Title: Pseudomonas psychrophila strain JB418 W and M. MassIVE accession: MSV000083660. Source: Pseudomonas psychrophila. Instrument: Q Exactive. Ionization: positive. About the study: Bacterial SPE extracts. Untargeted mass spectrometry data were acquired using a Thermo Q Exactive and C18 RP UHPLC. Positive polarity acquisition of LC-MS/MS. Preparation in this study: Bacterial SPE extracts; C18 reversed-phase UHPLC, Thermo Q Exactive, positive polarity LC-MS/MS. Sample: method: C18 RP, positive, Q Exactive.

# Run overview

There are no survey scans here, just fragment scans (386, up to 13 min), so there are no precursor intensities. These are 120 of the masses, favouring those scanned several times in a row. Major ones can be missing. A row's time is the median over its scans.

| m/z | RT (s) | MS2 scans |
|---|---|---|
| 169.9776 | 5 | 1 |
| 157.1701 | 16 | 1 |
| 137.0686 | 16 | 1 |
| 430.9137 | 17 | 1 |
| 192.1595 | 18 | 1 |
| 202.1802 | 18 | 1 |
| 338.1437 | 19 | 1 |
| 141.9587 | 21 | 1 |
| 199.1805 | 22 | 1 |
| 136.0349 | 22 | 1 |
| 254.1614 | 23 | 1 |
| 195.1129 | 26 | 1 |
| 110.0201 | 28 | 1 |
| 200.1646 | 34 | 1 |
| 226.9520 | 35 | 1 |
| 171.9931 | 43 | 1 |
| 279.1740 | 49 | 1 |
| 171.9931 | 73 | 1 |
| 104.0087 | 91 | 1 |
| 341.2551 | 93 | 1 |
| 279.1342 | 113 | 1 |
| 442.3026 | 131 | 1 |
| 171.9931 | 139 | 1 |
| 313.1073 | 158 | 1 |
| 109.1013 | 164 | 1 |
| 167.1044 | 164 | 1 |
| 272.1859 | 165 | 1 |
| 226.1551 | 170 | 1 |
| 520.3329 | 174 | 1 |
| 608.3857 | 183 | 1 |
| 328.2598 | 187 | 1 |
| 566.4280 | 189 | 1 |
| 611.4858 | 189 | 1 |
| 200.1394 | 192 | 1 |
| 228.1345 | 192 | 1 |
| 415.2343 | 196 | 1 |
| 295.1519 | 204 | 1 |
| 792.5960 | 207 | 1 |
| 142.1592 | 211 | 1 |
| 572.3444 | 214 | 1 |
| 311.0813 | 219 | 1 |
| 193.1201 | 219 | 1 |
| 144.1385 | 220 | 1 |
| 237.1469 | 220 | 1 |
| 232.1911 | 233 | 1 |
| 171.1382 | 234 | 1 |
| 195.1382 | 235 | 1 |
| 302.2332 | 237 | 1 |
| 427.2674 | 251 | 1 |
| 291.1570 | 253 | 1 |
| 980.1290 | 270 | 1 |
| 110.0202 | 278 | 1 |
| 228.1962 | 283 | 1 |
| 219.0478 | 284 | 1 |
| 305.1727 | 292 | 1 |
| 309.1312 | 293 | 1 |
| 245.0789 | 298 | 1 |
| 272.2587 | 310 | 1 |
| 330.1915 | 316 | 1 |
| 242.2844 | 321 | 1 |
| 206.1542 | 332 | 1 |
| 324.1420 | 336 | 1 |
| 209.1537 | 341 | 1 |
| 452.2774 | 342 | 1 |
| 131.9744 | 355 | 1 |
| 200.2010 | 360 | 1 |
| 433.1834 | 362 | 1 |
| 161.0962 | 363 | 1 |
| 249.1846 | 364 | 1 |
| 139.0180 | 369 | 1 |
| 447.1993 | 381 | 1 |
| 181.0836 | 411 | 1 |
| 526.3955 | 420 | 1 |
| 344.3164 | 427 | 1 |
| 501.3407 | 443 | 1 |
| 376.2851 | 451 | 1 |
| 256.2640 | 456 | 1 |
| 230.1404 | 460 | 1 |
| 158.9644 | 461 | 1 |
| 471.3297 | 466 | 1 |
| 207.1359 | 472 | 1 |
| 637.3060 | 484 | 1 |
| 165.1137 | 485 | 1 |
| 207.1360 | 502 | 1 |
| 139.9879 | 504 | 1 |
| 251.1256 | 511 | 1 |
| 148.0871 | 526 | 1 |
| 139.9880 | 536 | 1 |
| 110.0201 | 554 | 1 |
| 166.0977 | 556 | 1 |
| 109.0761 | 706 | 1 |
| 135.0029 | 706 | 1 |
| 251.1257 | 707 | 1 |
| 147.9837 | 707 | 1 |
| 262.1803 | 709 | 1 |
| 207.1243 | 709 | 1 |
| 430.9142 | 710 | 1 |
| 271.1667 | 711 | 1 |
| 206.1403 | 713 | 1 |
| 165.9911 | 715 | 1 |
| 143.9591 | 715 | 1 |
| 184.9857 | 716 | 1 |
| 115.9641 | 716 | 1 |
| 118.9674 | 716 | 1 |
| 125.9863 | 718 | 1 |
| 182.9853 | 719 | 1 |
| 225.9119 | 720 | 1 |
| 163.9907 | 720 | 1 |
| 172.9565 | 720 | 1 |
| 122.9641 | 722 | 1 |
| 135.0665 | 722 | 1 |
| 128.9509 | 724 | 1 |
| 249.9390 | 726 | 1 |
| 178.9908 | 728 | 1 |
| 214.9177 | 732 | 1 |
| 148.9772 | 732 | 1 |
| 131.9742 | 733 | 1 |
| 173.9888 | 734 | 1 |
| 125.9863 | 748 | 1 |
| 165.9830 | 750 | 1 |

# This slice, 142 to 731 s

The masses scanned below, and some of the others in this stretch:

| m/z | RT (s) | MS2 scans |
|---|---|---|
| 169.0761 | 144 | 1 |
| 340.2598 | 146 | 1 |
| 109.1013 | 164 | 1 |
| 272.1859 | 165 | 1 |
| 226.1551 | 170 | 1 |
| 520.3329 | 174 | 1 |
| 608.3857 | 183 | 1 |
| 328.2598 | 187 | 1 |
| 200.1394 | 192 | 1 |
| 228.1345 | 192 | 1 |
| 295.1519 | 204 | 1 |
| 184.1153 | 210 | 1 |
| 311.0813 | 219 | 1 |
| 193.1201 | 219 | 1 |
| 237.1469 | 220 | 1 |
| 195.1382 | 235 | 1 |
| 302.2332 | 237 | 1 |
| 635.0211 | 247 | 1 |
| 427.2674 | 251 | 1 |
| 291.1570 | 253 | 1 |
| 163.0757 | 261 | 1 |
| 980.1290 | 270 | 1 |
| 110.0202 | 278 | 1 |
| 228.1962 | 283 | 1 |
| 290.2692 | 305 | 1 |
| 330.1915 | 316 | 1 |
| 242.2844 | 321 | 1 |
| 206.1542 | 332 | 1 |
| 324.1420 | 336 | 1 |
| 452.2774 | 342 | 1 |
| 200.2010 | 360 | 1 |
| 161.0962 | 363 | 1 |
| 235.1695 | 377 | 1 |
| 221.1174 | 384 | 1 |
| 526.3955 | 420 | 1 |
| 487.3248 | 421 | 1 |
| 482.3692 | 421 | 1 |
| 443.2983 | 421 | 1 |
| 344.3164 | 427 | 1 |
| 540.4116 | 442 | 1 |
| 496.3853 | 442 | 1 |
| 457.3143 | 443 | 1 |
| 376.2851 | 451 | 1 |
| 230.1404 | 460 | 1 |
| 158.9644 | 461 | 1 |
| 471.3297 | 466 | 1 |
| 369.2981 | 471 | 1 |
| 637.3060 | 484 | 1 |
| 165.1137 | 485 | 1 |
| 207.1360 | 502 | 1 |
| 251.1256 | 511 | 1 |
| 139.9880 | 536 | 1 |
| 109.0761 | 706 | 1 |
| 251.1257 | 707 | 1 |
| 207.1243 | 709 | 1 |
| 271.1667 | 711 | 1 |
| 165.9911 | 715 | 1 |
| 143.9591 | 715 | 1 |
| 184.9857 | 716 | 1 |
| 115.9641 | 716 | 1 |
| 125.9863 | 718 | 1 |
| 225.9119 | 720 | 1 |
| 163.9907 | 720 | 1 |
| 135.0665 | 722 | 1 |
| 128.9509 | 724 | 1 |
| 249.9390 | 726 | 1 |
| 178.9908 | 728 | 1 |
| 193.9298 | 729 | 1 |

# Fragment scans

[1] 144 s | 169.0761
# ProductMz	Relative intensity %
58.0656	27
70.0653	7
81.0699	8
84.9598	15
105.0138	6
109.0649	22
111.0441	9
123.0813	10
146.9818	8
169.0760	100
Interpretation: Ion formula probably C11H9N2+.

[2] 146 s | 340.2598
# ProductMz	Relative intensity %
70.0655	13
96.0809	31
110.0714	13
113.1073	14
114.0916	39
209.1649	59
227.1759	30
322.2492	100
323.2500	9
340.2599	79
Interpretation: [M+H]+ of C18H33N3O3; a weak lead is O=C1CCCCCNC(=O)CCCCCNC(=O)CCCCCN1 or something close to it. Estimated probability 0.52.
Peak assignments:
  m/z 340.2599 precursor
  m/z 322.2492 C18H32N3O2+
  m/z 227.1759 C12H23N2O2+
  m/z 209.1649 C12H21N2O+
  m/z 114.0916 C6H12NO+
  m/z 113.1073 C6H13N2+
  m/z 110.0714 C5H8N3+
  m/z 96.0809 C6H10N+
  m/z 70.0655 C4H8N+
Candidates for C18H33N3O3 [M+H]+, with the chance of each:
  O=C1CCCCCNC(=O)CCCCCNC(=O)CCCCCN1 0.43
  other 0.57

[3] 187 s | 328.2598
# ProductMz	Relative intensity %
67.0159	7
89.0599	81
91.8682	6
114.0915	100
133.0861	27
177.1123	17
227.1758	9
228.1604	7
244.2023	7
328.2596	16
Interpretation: Likely formula C17H33N3O3 ([M+H]+, ion C17H34N3O3+). This scan alone may not settle the call. Estimated probability 0.87.
Peak assignments:
  m/z 328.2596 precursor
  m/z 244.2023 C12H26N3O2+
  m/z 228.1604 C12H22NO3+
  m/z 227.1758 C12H23N2O2+
  m/z 114.0915 C6H12NO+
Candidates for C17H33N3O3 [M+H]+, with the chance of each:
  CCCCC(=O)NCCCCCC(=O)NCCCCCC(N)=O (in silico) 0.14
  other 0.86

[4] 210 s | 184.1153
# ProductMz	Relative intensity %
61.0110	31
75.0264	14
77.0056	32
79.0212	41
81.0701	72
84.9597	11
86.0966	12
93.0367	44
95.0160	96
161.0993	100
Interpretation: Low-mass fragments fit 86.0966 C5H12N+, 81.0701 C6H9+.

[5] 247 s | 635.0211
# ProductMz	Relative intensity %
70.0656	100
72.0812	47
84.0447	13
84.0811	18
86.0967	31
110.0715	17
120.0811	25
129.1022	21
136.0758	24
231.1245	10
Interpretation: Low-mass fragments fit 136.0758 C8H10NO+, 129.1022 C6H13N2O+, 120.0811 C8H10N+, 110.0715 C5H8N3+, 86.0967 C5H12N+, 84.0811 C5H10N+, 84.0447 C4H6NO+, 72.0812 C4H10N+, 70.0656 C4H8N+.

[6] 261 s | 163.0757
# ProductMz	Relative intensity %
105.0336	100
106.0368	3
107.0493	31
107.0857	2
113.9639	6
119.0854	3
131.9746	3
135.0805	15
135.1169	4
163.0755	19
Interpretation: Ion formula C10H11O2+; adduct and structure open. Estimated probability 1.00.
Peak assignments:
  m/z 163.0755 precursor
  m/z 135.0805 C9H11O+
  m/z 107.0493 C7H7O+
  m/z 105.0336 C7H5O+
Candidates for C10H10O2 [M+H]+, with the chance of each:
  Allyl benzoate, C=CCOC(=O)c1ccccc1 0.40
  1-phenylbutane-1,2-dione, CCC(=O)C(=O)c1ccccc1 0.11
  other 0.49

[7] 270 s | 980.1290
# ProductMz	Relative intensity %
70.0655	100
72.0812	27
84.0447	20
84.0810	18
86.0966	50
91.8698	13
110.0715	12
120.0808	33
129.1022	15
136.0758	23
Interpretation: Low-mass fragments fit 136.0758 C8H10NO+, 129.1022 C6H13N2O+, 120.0808 C8H10N+, 110.0715 C5H8N3+, 86.0966 C5H12N+, 84.0810 C5H10N+, 84.0447 C4H6NO+, 72.0812 C4H10N+, 70.0655 C4H8N+.

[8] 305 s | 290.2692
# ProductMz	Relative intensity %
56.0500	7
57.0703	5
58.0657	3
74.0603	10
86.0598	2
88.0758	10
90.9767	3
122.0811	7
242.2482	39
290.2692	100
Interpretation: Ion formula C16H36NO3+; adduct and structure open. Estimated probability 0.99. Class: Organonitrogen compounds.
Peak assignments:
  m/z 290.2692 precursor
  m/z 242.2482 C15H32NO+
  m/z 122.0811 C4H12NO3+
  m/z 88.0758 C4H10NO+
  m/z 86.0598 C4H8NO+
  m/z 74.0603 C3H8NO+
  m/z 58.0657 C3H8N+
  m/z 57.0703 C4H9+
  m/z 56.0500 C3H6N+

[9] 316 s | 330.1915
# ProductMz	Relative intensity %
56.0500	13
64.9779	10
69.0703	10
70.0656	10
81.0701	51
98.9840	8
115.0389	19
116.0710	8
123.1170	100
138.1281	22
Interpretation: Likely formula C16H27NO6 ([M+H]+, ion C16H28NO6+). Estimated probability 0.94.
Peak assignments:
  m/z 138.1281 C9H16N+
  m/z 123.1170 C9H15+
  m/z 116.0710 C5H10NO2+
  m/z 115.0389 C5H7O3+
  m/z 81.0701 C6H9+
  m/z 70.0656 C4H8N+
  m/z 69.0703 C5H9+
  m/z 56.0500 C3H6N+

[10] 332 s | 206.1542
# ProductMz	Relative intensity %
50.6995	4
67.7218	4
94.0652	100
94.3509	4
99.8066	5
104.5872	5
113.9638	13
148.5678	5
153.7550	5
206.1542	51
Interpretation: Likely formula C13H19NO ([M+H]+, ion C13H20NO+). This scan alone may not settle the call. Estimated probability 0.85.
Peak assignments:
  m/z 206.1542 precursor
  m/z 94.0652 C6H8N+

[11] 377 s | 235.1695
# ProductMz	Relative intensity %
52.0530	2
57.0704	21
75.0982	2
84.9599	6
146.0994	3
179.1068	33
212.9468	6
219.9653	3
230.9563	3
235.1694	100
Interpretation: Likely formula C15H22O2 ([M+H]+, ion C15H23O2+). Estimated probability 0.96.
Peak assignments:
  m/z 235.1694 precursor
  m/z 179.1068 C11H15O2+
  m/z 57.0704 C4H9+
Candidates for C15H22O2 [M+H]+, with the chance of each:
  3,5-Ditert-butyl-4-hydroxybenzaldehyde, CC(C)(C)c1cc(C=O)cc(C(C)(C)C)c1O 0.47
  3,5-Di-tert-butylsalicylaldehyde, CC(C)(C)c1cc(C=O)c(O)c(C(C)(C)C)c1 0.09
  butan-2-yl 4-tert-butylbenzoate, CCC(C)OC(=O)c1ccc(C(C)(C)C)cc1 0.04
  other 0.40

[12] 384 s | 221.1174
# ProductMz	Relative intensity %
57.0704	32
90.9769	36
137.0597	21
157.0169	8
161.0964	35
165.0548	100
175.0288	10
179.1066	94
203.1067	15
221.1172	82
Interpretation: Ion formula C13H17O3+; adduct and structure open. Estimated probability 1.00.
Peak assignments:
  m/z 221.1172 precursor
  m/z 203.1067 C13H15O2+
  m/z 179.1066 C11H15O2+
  m/z 165.0548 C9H9O3+
  m/z 161.0964 C11H13O+
  m/z 137.0597 C8H9O2+
  m/z 57.0704 C4H9+

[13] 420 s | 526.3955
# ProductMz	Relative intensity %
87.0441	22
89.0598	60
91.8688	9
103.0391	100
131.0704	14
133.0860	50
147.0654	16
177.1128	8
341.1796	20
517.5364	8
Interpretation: Likely formula C26H52O9 ([M+NH4]+, ion C26H56NO9+). Estimated probability 0.96.
Peak assignments:
  m/z 177.1128 C8H17O4+
  m/z 147.0654 C6H11O4+
  m/z 133.0860 C6H13O3+
  m/z 131.0704 C6H11O3+
  m/z 103.0391 C4H7O3+
  m/z 89.0598 C4H9O2+
  m/z 87.0441 C4H7O2+
Candidates for C26H52O9 [M+NH4]+, with the chance of each:
  CCCCCCCCCCCCOC(=O)COCCOCCOCCOCCOCCOCCO (in silico) 0.12
  other 0.88

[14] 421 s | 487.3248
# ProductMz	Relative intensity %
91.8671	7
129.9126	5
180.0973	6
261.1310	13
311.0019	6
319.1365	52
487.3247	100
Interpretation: Ion formula probably C24H48NaO8+. Estimated probability 0.83.
Peak assignments:
  m/z 487.3247 precursor
  m/z 319.1365 C12H24NaO8+
  m/z 261.1310 C10H22NaO6+
Candidates for C24H48O8 [M+Na]+, with the chance of each:
  3,6,9,12,15,18-Hexaoxatriacontanoic acid, CCCCCCCCCCCCOCCOCCOCCOCCOCCOCC(=O)O 0.39
  other 0.61

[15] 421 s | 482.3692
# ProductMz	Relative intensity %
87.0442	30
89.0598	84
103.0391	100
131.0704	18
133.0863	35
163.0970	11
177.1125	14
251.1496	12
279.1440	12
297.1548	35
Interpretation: Likely formula C24H48O8 ([M+NH4]+, ion C24H52NO8+). Estimated probability 0.98.
Peak assignments:
  m/z 297.1548 C12H25O8+
  m/z 251.1496 C11H23O6+
  m/z 177.1125 C8H17O4+
  m/z 163.0970 C7H15O4+
  m/z 133.0863 C6H13O3+
  m/z 131.0704 C6H11O3+
  m/z 103.0391 C4H7O3+
  m/z 89.0598 C4H9O2+
  m/z 87.0442 C4H7O2+

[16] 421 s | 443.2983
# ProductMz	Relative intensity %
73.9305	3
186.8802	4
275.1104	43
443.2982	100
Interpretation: Likely formula C22H44O7 ([M+Na]+, ion C22H44NaO7+). Another ion of the same compound would help confirm this. Estimated probability 0.84.
Peak assignments:
  m/z 443.2982 precursor
  m/z 275.1104 C10H20NaO7+

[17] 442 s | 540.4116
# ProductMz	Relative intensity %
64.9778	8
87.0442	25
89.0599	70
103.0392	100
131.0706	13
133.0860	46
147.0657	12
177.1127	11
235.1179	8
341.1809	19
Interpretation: Likely formula C27H54O9 ([M+NH4]+, ion C27H58NO9+). Estimated probability 0.96. Class: Carboxylic acids and derivatives.
Peak assignments:
  m/z 341.1809 C14H29O9+
  m/z 235.1179 C10H19O6+
  m/z 177.1127 C8H17O4+
  m/z 147.0657 C6H11O4+
  m/z 133.0860 C6H13O3+
  m/z 131.0706 C6H11O3+
  m/z 103.0392 C4H7O3+
  m/z 89.0599 C4H9O2+
  m/z 87.0442 C4H7O2+
Candidates for C27H54O9 [M+NH4]+, with the chance of each:
  CCCCCCCCCCCCCOCCOCCOCCOCCOCCOCCOCC(=O)O 0.13
  other 0.87

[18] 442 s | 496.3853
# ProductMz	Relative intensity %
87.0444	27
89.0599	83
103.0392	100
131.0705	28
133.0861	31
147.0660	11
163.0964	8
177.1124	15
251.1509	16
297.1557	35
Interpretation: Likely formula C25H50O8 ([M+NH4]+, ion C25H54NO8+). Estimated probability 0.96. Class: Carboxylic acids and derivatives.
Peak assignments:
  m/z 177.1124 C8H17O4+
  m/z 163.0964 C7H15O4+
  m/z 147.0660 C6H11O4+
  m/z 133.0861 C6H13O3+
  m/z 131.0705 C6H11O3+
  m/z 103.0392 C4H7O3+
  m/z 89.0599 C4H9O2+
  m/z 87.0444 C4H7O2+
Candidates for C25H50O8 [M+NH4]+, with the chance of each:
  CCCCCCCCCCCCCOCCOCCOCCOCCOCCOCC(=O)O 0.07
  CCCCCCCCCCCCCOC(=O)COCCOCCOCCOCCOCCO (in silico) 0.03
  other 0.90

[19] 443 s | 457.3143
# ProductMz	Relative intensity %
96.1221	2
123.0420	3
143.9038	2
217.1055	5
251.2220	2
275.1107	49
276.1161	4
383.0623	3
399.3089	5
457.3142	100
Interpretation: Likely formula C23H46O7 ([M+Na]+, ion C23H46NaO7+). Estimated probability 0.98.
Peak assignments:
  m/z 457.3142 precursor
  m/z 399.3089 C21H44NaO5+
  m/z 275.1107 C10H20NaO7+
  m/z 217.1055 C8H18NaO5+
  m/z 123.0420 C5H8NaO2+
Candidates for C23H46O7 [M+Na]+, with the chance of each:
  CCCCCCCCCCCCCOCCOCCOCCOCCOCC(=O)O 0.26
  other 0.74

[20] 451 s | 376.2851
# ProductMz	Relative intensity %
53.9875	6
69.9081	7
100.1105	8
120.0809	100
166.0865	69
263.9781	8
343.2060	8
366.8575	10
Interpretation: [M+H]+ of C23H37NO3; a weak lead is N-Tetradecanoylphenylalanine, CCCCCCCCCCCCCC(=O)NC(Cc1ccccc1)C(=O)O or something close to it. Estimated probability 0.51. Class: Carboxylic acids and derivatives.
Peak assignments:
  m/z 166.0865 C9H12NO2+
  m/z 120.0809 C8H10N+

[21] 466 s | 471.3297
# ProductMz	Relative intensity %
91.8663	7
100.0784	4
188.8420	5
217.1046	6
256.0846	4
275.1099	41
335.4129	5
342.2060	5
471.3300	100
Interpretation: [M+Na]+ of C24H48O7; a weak lead is CCCCCCCCCCCCCCOCCOCCOCCOCCOCC(=O)O or something close to it. Estimated probability 0.63.
Peak assignments:
  m/z 471.3300 precursor
  m/z 275.1099 C10H20NaO7+
  m/z 217.1046 C8H18NaO5+

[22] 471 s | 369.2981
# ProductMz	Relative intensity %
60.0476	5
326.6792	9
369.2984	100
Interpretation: Ion formula C20H42NaO4+; adduct and structure open. Another ion of the same compound would help confirm this.

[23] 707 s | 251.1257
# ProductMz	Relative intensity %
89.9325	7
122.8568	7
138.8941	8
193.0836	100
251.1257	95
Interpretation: Ion formula C12H20NaO4+; adduct and structure open. Estimated probability 0.94.
Peak assignments:
  m/z 251.1257 precursor
  m/z 193.0836 C9H14NaO3+

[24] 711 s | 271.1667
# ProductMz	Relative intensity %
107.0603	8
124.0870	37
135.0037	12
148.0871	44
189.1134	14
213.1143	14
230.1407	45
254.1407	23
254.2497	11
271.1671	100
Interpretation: Ion formula probably C14H19N6+. Estimated probability 0.58.
Peak assignments:
  m/z 271.1671 precursor
  m/z 254.1407 C14H16N5+
  m/z 230.1407 C12H16N5+
  m/z 213.1143 C12H13N4+
  m/z 189.1134 C10H13N4+
  m/z 148.0871 C8H10N3+
  m/z 124.0870 C6H10N3+
  m/z 107.0603 C6H7N2+

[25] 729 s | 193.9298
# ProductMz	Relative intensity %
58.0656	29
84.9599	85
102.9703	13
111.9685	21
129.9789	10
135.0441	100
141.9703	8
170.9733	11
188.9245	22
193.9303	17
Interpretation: No confident match or formula.

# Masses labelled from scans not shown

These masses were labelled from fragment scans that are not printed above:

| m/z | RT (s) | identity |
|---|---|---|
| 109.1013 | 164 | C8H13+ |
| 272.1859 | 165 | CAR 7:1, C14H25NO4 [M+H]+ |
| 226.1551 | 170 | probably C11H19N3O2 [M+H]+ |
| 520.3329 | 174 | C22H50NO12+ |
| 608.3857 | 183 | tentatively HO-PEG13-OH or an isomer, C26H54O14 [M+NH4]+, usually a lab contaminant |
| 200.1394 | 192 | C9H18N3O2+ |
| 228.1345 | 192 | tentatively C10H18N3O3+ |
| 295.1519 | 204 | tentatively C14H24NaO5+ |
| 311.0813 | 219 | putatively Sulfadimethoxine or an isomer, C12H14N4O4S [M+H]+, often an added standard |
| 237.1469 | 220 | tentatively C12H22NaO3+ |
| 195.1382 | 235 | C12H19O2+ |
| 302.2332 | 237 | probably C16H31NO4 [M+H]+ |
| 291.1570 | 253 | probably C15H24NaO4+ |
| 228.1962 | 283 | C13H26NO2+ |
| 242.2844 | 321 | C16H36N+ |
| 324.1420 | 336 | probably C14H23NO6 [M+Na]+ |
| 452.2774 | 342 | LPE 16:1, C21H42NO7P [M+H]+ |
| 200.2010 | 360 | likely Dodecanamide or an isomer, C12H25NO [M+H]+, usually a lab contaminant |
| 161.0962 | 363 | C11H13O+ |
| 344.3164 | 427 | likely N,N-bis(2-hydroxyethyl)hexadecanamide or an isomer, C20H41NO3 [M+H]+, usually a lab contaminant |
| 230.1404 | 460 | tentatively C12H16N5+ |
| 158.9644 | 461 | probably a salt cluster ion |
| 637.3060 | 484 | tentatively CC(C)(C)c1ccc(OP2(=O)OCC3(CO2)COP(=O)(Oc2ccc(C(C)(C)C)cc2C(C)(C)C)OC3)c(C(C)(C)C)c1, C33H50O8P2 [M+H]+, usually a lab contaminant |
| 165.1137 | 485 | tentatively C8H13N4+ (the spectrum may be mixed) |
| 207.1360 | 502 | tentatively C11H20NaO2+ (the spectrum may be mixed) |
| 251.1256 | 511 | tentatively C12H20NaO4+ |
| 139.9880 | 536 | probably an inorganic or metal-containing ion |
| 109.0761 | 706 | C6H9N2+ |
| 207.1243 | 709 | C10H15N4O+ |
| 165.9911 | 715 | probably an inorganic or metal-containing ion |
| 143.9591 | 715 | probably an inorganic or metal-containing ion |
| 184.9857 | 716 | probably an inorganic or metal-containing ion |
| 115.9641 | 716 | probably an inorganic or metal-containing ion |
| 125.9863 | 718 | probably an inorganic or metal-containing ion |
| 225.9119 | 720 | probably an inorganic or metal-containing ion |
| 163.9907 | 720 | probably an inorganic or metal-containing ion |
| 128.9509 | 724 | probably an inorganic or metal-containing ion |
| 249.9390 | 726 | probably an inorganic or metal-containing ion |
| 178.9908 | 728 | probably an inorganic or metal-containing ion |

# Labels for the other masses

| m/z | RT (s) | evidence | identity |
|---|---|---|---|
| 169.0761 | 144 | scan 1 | tentatively C11H9N2+ |
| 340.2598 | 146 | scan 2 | tentatively O=C1CCCCCNC(=O)CCCCCNC(=O)CCCCCN1 or an isomer, C18H33N3O3 [M+H]+, usually a lab contaminant |
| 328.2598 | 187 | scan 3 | probably C17H33N3O3 [M+H]+ |
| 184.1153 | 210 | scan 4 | unknown |
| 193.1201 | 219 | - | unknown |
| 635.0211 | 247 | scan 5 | unknown |
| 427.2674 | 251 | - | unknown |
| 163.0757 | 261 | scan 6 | C10H11O2+ |
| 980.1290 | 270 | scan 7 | unknown |
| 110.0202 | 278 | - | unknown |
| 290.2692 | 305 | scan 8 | C16H36NO3+ |
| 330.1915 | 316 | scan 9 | probably C16H27NO6 [M+H]+ |
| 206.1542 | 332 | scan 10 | probably C13H19NO [M+H]+ |
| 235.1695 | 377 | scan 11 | probably C15H22O2 [M+H]+ |
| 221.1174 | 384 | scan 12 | C13H17O3+ |
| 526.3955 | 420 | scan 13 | probably C26H52O9 [M+NH4]+ |
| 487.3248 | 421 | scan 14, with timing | probably [M+Na]+ of the molecule that gives 482.3692 (C24H48O8) |
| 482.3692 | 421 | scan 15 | probably C24H48O8 [M+NH4]+ |
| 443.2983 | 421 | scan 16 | probably C22H44O7 [M+Na]+ |
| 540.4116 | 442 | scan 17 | probably C27H54O9 [M+NH4]+ |
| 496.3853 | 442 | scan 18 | probably C25H50O8 [M+NH4]+ |
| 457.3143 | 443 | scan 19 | probably C23H46O7 [M+Na]+ |
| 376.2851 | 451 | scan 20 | tentatively N-Tetradecanoylphenylalanine or an isomer, C23H37NO3 [M+H]+ |
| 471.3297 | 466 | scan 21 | tentatively CCCCCCCCCCCCCCOCCOCCOCCOCCOCC(=O)O or an isomer, C24H48O7 [M+Na]+, usually a lab contaminant |
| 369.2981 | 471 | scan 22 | probably C20H42NaO4+ |
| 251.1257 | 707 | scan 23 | C12H20NaO4+ |
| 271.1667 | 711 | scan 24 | tentatively C14H19N6+ |
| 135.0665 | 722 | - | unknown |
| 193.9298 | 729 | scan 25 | unknown |

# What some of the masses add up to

- At 421 s, 2 masses probably come from one molecule, C24H48O8: 482.3692 [M+NH4]+ and 487.3248 [M+Na]+.